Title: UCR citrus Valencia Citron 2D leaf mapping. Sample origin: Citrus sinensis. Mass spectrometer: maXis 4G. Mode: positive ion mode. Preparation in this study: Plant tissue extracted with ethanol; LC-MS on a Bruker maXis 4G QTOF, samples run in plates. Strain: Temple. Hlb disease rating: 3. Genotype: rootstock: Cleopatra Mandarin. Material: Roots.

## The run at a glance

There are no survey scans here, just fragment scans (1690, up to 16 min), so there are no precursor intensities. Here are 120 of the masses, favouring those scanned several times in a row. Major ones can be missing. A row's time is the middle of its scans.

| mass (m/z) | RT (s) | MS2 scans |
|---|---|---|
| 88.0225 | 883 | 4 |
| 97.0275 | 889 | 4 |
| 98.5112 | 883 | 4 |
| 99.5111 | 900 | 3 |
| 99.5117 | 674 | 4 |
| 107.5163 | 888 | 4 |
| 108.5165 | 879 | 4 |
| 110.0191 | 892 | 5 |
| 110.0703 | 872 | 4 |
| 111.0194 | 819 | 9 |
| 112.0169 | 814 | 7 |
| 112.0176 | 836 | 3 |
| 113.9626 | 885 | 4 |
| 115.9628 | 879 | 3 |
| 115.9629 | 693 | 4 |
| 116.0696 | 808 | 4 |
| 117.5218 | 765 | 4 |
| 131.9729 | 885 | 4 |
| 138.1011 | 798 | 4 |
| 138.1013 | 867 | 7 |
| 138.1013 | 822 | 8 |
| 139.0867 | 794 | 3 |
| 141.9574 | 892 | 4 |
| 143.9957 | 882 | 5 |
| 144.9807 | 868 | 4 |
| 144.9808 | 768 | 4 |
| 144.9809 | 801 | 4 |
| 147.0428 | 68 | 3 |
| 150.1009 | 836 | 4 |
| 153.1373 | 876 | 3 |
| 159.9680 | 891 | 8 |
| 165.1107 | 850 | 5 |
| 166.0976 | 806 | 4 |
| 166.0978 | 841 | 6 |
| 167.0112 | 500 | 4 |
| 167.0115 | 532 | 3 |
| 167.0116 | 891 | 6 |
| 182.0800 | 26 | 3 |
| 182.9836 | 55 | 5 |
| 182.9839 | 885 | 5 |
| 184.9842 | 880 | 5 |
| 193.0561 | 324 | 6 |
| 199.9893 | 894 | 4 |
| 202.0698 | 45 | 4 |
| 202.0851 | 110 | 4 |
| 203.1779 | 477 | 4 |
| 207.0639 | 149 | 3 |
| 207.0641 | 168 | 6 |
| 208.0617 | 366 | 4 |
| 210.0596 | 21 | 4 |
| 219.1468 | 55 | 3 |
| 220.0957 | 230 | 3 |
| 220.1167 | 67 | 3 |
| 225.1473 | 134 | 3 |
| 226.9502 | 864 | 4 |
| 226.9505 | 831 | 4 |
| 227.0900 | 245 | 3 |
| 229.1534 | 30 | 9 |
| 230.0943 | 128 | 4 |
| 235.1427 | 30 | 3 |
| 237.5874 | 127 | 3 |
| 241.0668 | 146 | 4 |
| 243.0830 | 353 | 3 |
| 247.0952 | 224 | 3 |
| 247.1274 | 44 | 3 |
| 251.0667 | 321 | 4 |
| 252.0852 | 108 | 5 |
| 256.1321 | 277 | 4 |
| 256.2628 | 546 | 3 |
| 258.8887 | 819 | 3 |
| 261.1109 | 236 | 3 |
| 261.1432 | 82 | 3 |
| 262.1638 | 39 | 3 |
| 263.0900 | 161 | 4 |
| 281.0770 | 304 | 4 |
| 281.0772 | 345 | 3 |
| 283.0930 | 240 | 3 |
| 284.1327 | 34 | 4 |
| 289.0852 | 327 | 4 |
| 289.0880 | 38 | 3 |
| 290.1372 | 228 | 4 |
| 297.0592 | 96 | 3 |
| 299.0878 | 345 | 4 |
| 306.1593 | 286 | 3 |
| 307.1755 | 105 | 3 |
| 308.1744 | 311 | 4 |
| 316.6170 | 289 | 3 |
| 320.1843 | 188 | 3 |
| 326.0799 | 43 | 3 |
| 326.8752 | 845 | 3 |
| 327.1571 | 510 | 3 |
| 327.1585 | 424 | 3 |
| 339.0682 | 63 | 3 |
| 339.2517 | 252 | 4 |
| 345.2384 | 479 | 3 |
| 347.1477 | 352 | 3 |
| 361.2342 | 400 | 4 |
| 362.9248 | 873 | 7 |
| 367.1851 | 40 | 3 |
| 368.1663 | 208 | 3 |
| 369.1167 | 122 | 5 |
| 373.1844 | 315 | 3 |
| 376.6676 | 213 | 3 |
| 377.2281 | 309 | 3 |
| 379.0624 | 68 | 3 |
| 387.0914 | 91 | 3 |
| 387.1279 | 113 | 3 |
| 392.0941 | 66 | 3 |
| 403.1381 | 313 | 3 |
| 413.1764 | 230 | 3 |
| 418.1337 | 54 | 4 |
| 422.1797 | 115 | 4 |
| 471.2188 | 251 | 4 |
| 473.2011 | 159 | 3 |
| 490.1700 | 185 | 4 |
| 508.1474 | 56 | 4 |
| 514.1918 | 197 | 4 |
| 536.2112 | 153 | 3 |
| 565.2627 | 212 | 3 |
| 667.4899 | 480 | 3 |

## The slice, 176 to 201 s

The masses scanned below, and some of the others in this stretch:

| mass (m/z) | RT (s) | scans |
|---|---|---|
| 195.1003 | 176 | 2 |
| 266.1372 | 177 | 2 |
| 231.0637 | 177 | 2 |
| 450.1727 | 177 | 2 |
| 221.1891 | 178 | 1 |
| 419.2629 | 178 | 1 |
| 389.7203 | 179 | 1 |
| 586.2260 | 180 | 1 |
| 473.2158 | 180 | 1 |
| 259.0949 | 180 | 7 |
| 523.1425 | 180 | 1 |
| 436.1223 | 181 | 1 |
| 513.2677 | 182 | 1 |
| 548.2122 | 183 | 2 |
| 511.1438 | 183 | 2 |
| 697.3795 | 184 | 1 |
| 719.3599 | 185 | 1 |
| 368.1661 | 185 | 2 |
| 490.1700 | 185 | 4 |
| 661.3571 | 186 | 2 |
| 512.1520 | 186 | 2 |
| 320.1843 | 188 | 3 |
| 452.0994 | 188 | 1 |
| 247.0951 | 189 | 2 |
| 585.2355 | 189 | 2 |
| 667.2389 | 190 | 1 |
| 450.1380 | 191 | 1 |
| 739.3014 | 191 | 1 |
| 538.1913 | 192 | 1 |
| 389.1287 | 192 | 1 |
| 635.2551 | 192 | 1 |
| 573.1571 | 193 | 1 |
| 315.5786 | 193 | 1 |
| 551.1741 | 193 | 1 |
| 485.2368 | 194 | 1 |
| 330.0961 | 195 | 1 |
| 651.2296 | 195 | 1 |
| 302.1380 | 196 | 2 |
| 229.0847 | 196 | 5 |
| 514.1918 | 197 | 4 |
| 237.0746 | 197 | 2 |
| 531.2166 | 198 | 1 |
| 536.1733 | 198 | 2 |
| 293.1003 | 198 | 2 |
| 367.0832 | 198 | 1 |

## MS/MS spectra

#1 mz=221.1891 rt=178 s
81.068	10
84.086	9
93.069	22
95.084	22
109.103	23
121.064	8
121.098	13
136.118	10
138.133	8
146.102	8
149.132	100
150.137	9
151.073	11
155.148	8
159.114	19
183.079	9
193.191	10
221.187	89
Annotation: Composition C15H25O+; not identified further. Confidence 0.99.
Assigned peaks:
  m/z 93.069 C7H9+
  m/z 95.084 C7H11+
  m/z 121.064 C8H9O+
  m/z 149.132 C11H17+
  m/z 221.187 precursor

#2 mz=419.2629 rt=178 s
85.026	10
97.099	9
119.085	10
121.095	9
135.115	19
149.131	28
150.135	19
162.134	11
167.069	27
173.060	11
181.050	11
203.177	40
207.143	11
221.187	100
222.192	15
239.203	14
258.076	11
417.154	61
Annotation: Low-mass fragments fit 149.131 C11H17+, 119.085 C9H11+. No formula scored well. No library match.

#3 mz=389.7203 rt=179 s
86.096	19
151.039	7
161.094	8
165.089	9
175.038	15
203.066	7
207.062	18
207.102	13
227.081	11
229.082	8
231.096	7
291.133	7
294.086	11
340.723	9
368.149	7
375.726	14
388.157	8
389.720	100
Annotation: Low-mass fragments fit 86.096 C5H12N+. No formula scored well. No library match.

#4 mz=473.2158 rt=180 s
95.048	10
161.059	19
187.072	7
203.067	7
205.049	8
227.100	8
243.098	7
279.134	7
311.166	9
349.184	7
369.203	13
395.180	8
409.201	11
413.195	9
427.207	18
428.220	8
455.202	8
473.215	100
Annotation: Best ion formula, uncertain: C26H33O8+. This scan alone may not settle the call.

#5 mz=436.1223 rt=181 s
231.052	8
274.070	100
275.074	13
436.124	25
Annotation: Ion C20H22NO10+, likely [M+H]+ of C20H21NO10; structure open. Confidence 0.90.
Assigned peaks:
  m/z 274.070 C14H12NO5+
  m/z 436.124 precursor

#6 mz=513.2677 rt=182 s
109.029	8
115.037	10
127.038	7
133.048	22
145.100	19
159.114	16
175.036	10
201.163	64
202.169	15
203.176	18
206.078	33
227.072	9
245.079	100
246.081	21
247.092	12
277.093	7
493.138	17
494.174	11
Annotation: Best ion formula, uncertain: C26H41O10+. This scan alone may not settle the call. Confidence 0.77.
Assigned peaks:
  m/z 127.038 C6H7O3+
  m/z 133.048 C5H9O4+
  m/z 145.100 C11H13+
  m/z 201.163 C15H21+
  m/z 245.079 C14H13O4+

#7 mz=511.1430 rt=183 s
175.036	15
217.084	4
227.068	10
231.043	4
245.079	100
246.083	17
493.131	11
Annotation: Ion C23H27O13+, likely [M+H]+ of C23H26O13; structure open. Confidence 0.94. Likely class: Coumarins and derivatives.
Assigned peaks:
  m/z 217.084 C13H13O3+
  m/z 227.068 C14H11O3+
  m/z 245.079 C14H13O4+
  m/z 493.131 C23H25O12+
Possible structures for C23H26O13 [M+H]+ (probability):
  CC1(C)Oc2ccc3ccc(=O)oc3c2C(O)C1OC1OC(COC(=O)CC(=O)O)C(O)C(O)C1O (in silico), p=0.14
  not listed, p=0.86

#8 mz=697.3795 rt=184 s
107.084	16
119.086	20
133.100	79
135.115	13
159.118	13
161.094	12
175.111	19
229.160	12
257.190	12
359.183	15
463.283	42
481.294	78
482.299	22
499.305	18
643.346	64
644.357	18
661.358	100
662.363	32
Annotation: Best ion formula, uncertain: C36H57O13+. This scan alone may not settle the call.

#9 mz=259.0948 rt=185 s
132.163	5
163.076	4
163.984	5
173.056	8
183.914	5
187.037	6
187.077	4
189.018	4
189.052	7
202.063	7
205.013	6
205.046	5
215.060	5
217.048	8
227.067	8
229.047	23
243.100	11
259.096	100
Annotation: Best ion formula, uncertain: C15H15O4+.

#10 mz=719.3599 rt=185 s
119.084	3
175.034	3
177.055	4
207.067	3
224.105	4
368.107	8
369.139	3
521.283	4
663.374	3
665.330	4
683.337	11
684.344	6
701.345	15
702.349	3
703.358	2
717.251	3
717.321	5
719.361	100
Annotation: Best ion formula, uncertain: C36H56NaO13+. This ion alone may not settle the call. Confidence 0.69.
Assigned peaks:
  m/z 119.084 C9H11+
  m/z 175.034 C8H8NaO3+
  m/z 521.283 C30H42NaO6+
  m/z 701.345 C36H54NaO12+
  m/z 719.361 precursor

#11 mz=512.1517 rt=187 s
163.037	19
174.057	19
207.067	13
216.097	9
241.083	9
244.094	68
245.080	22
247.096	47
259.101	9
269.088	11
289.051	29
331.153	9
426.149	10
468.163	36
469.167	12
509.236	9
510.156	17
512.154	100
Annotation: Neutral losses: CO2 to 468.163, C3H2O3 to 426.149. No formula scored well. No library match.

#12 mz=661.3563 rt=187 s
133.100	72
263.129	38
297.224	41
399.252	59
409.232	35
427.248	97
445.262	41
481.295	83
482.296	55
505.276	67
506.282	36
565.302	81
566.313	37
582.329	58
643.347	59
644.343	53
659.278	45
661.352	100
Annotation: Best ion formula, uncertain: C36H53O11+. This scan alone may not settle the call. Confidence 0.73.
Assigned peaks:
  m/z 133.100 C10H13+
  m/z 399.252 C25H35O4+
  m/z 409.232 C26H33O4+
  m/z 445.262 C19H41O11+
  m/z 481.295 C23H45O10+
  m/z 505.276 C28H41O8+
  m/z 506.282 C28H42O8+•
  m/z 643.347 C36H51O10+
  m/z 661.352 precursor

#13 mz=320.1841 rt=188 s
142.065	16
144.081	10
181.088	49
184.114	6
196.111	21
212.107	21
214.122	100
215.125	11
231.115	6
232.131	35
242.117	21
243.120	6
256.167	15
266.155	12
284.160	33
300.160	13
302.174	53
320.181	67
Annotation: Ion C18H26NO4+, likely [M+H]+ of C18H25NO4; structure open. Confidence 0.96. Likely class: Indoles and derivatives.
Assigned peaks:
  m/z 142.065 C10H8N+
  m/z 214.122 C14H16NO+
  m/z 231.115 C18H15+
  m/z 232.131 C14H18NO2+
  m/z 242.117 C15H16NO2+
  m/z 256.167 C17H22NO+
  m/z 302.174 C18H24NO3+
  m/z 320.181 precursor

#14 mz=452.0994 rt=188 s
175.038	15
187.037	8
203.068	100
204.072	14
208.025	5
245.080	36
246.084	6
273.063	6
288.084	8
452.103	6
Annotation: No formula scored well. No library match.

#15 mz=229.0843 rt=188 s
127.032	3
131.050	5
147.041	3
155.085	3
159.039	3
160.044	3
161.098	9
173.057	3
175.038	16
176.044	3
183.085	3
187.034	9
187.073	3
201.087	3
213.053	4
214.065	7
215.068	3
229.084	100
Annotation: Composition C14H13O3+; not identified further. This scan alone may not settle the call.

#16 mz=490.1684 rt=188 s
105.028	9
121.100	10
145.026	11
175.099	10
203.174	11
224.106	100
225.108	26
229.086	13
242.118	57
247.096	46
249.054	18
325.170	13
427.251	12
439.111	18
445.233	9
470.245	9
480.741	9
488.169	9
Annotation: Ion C24H28NO10+, likely [M+H]+ of C24H27NO10; structure open. This scan alone may not settle the call. Confidence 0.72.
Assigned peaks:
  m/z 121.100 C9H13+
  m/z 145.026 C9H5O2+
  m/z 224.106 C15H14NO+
  m/z 229.086 C17H11N+•
  m/z 247.096 C14H15O4+
  m/z 249.054 C16H9O3+
Possible structures for C24H27NO10 [M+H]+ (probability):
  O=C(O)CC(=O)OCC1OC(OC(CNC(=O)c2ccccc2)c2ccccc2)C(O)C(O)C1O (in silico), p=0.14
  not listed, p=0.86

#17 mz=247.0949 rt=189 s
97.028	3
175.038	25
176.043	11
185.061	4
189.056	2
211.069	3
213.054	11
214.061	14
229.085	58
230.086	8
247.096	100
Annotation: Ion C14H15O4+, likely [M+H]+ of C14H14O4; structure open. This scan alone may not settle the call. Confidence 0.77.
Assigned peaks:
  m/z 97.028 C5H5O2+
  m/z 175.038 C10H7O3+
  m/z 213.054 C13H9O3+
  m/z 214.061 C13H10O3+•
  m/z 229.085 C14H13O3+
  m/z 247.096 precursor

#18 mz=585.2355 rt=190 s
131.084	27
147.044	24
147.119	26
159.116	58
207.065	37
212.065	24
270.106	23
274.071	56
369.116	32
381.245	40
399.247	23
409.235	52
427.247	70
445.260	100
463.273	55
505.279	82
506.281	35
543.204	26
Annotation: Neutral losses: SO3 to 505.279. Low-mass fragments fit 159.116 C12H15+. Formula candidates: C26H41N4O7S2+ 0.12. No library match.

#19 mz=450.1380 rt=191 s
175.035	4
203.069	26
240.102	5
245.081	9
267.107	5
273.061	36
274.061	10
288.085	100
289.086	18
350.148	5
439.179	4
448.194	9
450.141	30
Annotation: Ion C21H24NO10+, likely [M+H]+ of C21H23NO10; structure open. Confidence 0.88.
Assigned peaks:
  m/z 203.069 C12H11O3+
  m/z 273.061 C14H11NO5+•
  m/z 288.085 C15H14NO5+
  m/z 450.141 precursor

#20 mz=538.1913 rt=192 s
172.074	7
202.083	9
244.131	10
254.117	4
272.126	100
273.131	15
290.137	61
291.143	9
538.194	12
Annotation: Ion C25H32NO12+, likely [M+H]+ of C25H31NO12; structure open. Confidence 0.74. Likely class: Quinolines and derivatives.
Assigned peaks:
  m/z 172.074 C11H10NO+
  m/z 244.131 C15H18NO2+
  m/z 254.117 C16H16NO2+
  m/z 272.126 C16H18NO3+
  m/z 290.137 C16H20NO4+
  m/z 538.194 precursor

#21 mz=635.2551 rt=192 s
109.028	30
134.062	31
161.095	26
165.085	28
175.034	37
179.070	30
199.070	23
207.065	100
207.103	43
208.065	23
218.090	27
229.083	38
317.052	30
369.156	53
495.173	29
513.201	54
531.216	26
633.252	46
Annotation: Low-mass fragments fit 109.028 C6H5O2+. No formula scored well. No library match.

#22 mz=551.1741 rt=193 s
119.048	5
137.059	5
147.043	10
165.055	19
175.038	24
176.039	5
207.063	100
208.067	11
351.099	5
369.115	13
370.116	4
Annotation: Ion C26H31O13+, likely [M+H]+ of C26H30O13; structure open. Confidence 0.83.
Assigned peaks:
  m/z 119.048 C8H7O+
  m/z 137.059 C8H9O2+
  m/z 147.043 C9H7O2+
  m/z 175.038 C10H7O3+
  m/z 207.063 C11H11O4+
  m/z 369.115 C17H21O9+

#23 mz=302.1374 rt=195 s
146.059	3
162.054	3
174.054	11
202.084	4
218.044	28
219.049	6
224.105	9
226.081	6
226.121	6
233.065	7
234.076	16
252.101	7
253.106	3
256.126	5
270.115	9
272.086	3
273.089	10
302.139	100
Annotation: Best ion formula, uncertain: C17H20NO4+. This scan alone may not settle the call. Confidence 0.79.
Assigned peaks:
  m/z 146.059 C9H8NO+
  m/z 162.054 C9H8NO2+
  m/z 174.054 C10H8NO2+
  m/z 202.084 C12H12NO2+
  m/z 218.044 C11H8NO4+
  m/z 224.105 C15H14NO+
  m/z 226.121 C15H16NO+
  m/z 252.101 C16H14NO2+
  m/z 302.139 precursor
Possible structures for C17H19NO4 [M+H]+ (probability):
  Montanine, COC1C=C2C3CN(Cc4cc5c(cc43)OCO5)C2CC1O, p=0.15
  not listed, p=0.85

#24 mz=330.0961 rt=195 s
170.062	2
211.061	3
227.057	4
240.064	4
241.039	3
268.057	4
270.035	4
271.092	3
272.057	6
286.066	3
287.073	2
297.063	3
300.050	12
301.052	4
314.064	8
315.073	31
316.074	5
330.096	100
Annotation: Best ion formula, uncertain: C17H16NO6+. This scan alone may not settle the call. Confidence 0.80.
Assigned peaks:
  m/z 227.057 C13H9NO3+•
  m/z 240.064 C14H10NO3+
  m/z 314.064 C16H12NO6+
  m/z 315.073 C16H13NO6+•
  m/z 330.096 precursor

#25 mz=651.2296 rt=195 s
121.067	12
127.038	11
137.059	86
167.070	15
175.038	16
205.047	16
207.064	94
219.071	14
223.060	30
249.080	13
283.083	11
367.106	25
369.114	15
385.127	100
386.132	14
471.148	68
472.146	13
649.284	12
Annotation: Best ion formula, uncertain: C31H39O15+. Confidence 0.60.
Assigned peaks:
  m/z 127.038 C6H7O3+
  m/z 137.059 C8H9O2+
  m/z 167.070 C9H11O3+
  m/z 175.038 C10H7O3+
  m/z 205.047 C11H9O4+
  m/z 207.064 C11H11O4+
  m/z 367.106 C10H23O14+
  m/z 369.114 C17H21O9+
  m/z 385.127 C21H21O7+
  m/z 471.148 C21H27O12+
  m/z 472.146 C28H24O7+•
Possible structures for C31H38O15 [M+H]+ (probability):
  COc1cc(C2Oc3c(OC)cc(C=CC(=O)OCC4OC(OC(C)(C)C(=O)O)C(O)C(O)C4O)cc3C2CO)cc(OC)c1O (in silico), p=0.10
  not listed, p=0.90

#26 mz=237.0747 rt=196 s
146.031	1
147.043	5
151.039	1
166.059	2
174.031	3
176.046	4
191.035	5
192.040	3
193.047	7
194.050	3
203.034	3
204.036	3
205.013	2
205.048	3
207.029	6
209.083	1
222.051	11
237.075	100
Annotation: Composition C12H13O5+; not identified further. This scan alone may not settle the call. Confidence 0.97.
Assigned peaks:
  m/z 147.043 C9H7O2+
  m/z 151.039 C8H7O3+
  m/z 176.046 C10H8O3+•
  m/z 192.040 C10H8O4+•
  m/z 193.047 C10H9O4+
  m/z 205.048 C11H9O4+
  m/z 222.051 C11H10O5+•
  m/z 237.075 precursor
Possible structures for C12H12O5 [M+H]+ (probability):
  5,6,7-Trimethoxycoumarin, COc1cc2oc(=O)ccc2c(OC)c1OC, p=0.04
  6-O-methylreticulol, COc1cc2cc(C)oc(=O)c2c(O)c1OC, p=0.03
  6,7,8-trimethoxychromen-2-one, COc1cc2ccc(=O)oc2c(OC)c1OC, p=0.03
  not listed, p=0.90

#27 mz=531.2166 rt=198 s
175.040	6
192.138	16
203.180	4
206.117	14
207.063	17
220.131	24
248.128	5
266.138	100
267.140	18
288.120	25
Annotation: Best ion formula, uncertain: C23H35N2O12+. This ion alone may not settle the call. Confidence 0.69.
Assigned peaks:
  m/z 192.138 C12H18NO+
  m/z 206.117 C12H16NO2+
  m/z 207.063 C11H11O4+
  m/z 220.131 C13H18NO2+
  m/z 266.138 C14H20NO4+
  m/z 288.120 C16H18NO4+

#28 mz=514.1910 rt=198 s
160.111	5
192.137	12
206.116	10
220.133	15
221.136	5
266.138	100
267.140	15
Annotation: Best ion formula, uncertain: C23H32NO12+. This ion alone may not settle the call. Confidence 0.67.
Assigned peaks:
  m/z 160.111 C11H14N+
  m/z 192.137 C12H18NO+
  m/z 206.116 C12H16NO2+
  m/z 220.133 C13H18NO2+
  m/z 266.138 C14H20NO4+

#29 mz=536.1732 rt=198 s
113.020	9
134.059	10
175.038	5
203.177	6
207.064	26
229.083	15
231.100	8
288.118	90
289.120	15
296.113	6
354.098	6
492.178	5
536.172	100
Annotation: Best ion formula, uncertain: C25H30NO12+. Confidence 0.57.
Assigned peaks:
  m/z 134.059 C8H8NO+
  m/z 175.038 C10H7O3+
  m/z 203.177 C15H23+
  m/z 207.064 C11H11O4+
  m/z 229.083 C14H13O3+
  m/z 231.100 C14H15O3+
  m/z 288.118 C13H20O7+•
  m/z 536.172 precursor

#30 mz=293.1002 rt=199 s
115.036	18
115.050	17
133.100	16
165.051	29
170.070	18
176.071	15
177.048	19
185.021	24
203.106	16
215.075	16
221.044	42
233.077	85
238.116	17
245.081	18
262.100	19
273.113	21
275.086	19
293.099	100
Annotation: Best ion formula, uncertain: C15H17O6+. Some main peaks are unassigned, so the spectrum may be mixed.

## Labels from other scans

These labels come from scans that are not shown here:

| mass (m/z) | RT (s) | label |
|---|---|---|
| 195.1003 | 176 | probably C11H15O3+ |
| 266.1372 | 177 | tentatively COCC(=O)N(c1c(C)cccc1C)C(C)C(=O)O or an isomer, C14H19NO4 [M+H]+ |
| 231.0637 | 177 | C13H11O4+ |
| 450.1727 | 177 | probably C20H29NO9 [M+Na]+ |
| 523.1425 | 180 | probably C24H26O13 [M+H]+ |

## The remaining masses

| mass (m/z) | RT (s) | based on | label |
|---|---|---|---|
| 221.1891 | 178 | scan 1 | C15H25O+ |
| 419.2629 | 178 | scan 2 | no label |
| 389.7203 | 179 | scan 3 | no label |
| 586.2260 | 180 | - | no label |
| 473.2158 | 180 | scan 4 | tentatively C26H33O8+ |
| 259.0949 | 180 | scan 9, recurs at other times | tentatively C15H15O4+ (perhaps background, or a peak's tail) |
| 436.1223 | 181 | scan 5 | probably C20H21NO10 [M+H]+ |
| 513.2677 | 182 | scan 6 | tentatively C26H41O10+ |
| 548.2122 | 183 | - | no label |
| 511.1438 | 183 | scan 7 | probably C23H26O13 [M+H]+ |
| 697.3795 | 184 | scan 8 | tentatively C36H57O13+ |
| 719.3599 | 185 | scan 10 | tentatively C36H56NaO13+ |
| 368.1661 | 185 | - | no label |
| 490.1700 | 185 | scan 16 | probably C24H27NO10 [M+H]+ |
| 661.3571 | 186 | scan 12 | tentatively C36H53O11+ |
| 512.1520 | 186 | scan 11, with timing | probably [M+Na]+ of the molecule that gives 490.1700 (C24H27NO10) |
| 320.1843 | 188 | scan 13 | probably C18H25NO4 [M+H]+ |
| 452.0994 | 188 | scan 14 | no label |
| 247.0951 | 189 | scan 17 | probably C14H14O4 [M+H]+ |
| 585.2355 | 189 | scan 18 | no label |
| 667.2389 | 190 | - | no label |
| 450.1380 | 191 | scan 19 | probably C21H23NO10 [M+H]+ |
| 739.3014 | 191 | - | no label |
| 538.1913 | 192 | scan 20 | probably C25H31NO12 [M+H]+ |
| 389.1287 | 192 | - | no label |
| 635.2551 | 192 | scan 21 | no label |
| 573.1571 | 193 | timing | probably [M+Na]+ of the molecule that gives 551.1741 (C26H30O13) |
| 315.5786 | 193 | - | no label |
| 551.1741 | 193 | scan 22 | probably C26H30O13 [M+H]+ |
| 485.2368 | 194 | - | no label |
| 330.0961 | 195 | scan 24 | tentatively C17H16NO6+ |
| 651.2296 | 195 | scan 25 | tentatively C31H39O15+ |
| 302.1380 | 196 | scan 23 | tentatively C17H20NO4+ |
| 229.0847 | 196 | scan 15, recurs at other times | probably C14H13O3+ (perhaps background, or a peak's tail) |
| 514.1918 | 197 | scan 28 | tentatively C23H32NO12+ |
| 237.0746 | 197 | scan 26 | probably C12H13O5+ |
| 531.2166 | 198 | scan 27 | tentatively C23H35N2O12+ |
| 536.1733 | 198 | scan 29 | tentatively C25H30NO12+ |
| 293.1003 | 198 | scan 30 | tentatively C15H17O6+ (the spectrum may be mixed) |
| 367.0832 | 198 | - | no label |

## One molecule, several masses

- At 185 s, 2 masses probably come from one molecule, C24H27NO10: 490.1700 [M+H]+ and 512.1520 [M+Na]+.
- At 193 s, 2 masses probably come from one molecule, C26H30O13: 551.1741 [M+H]+ and 573.1571 [M+Na]+.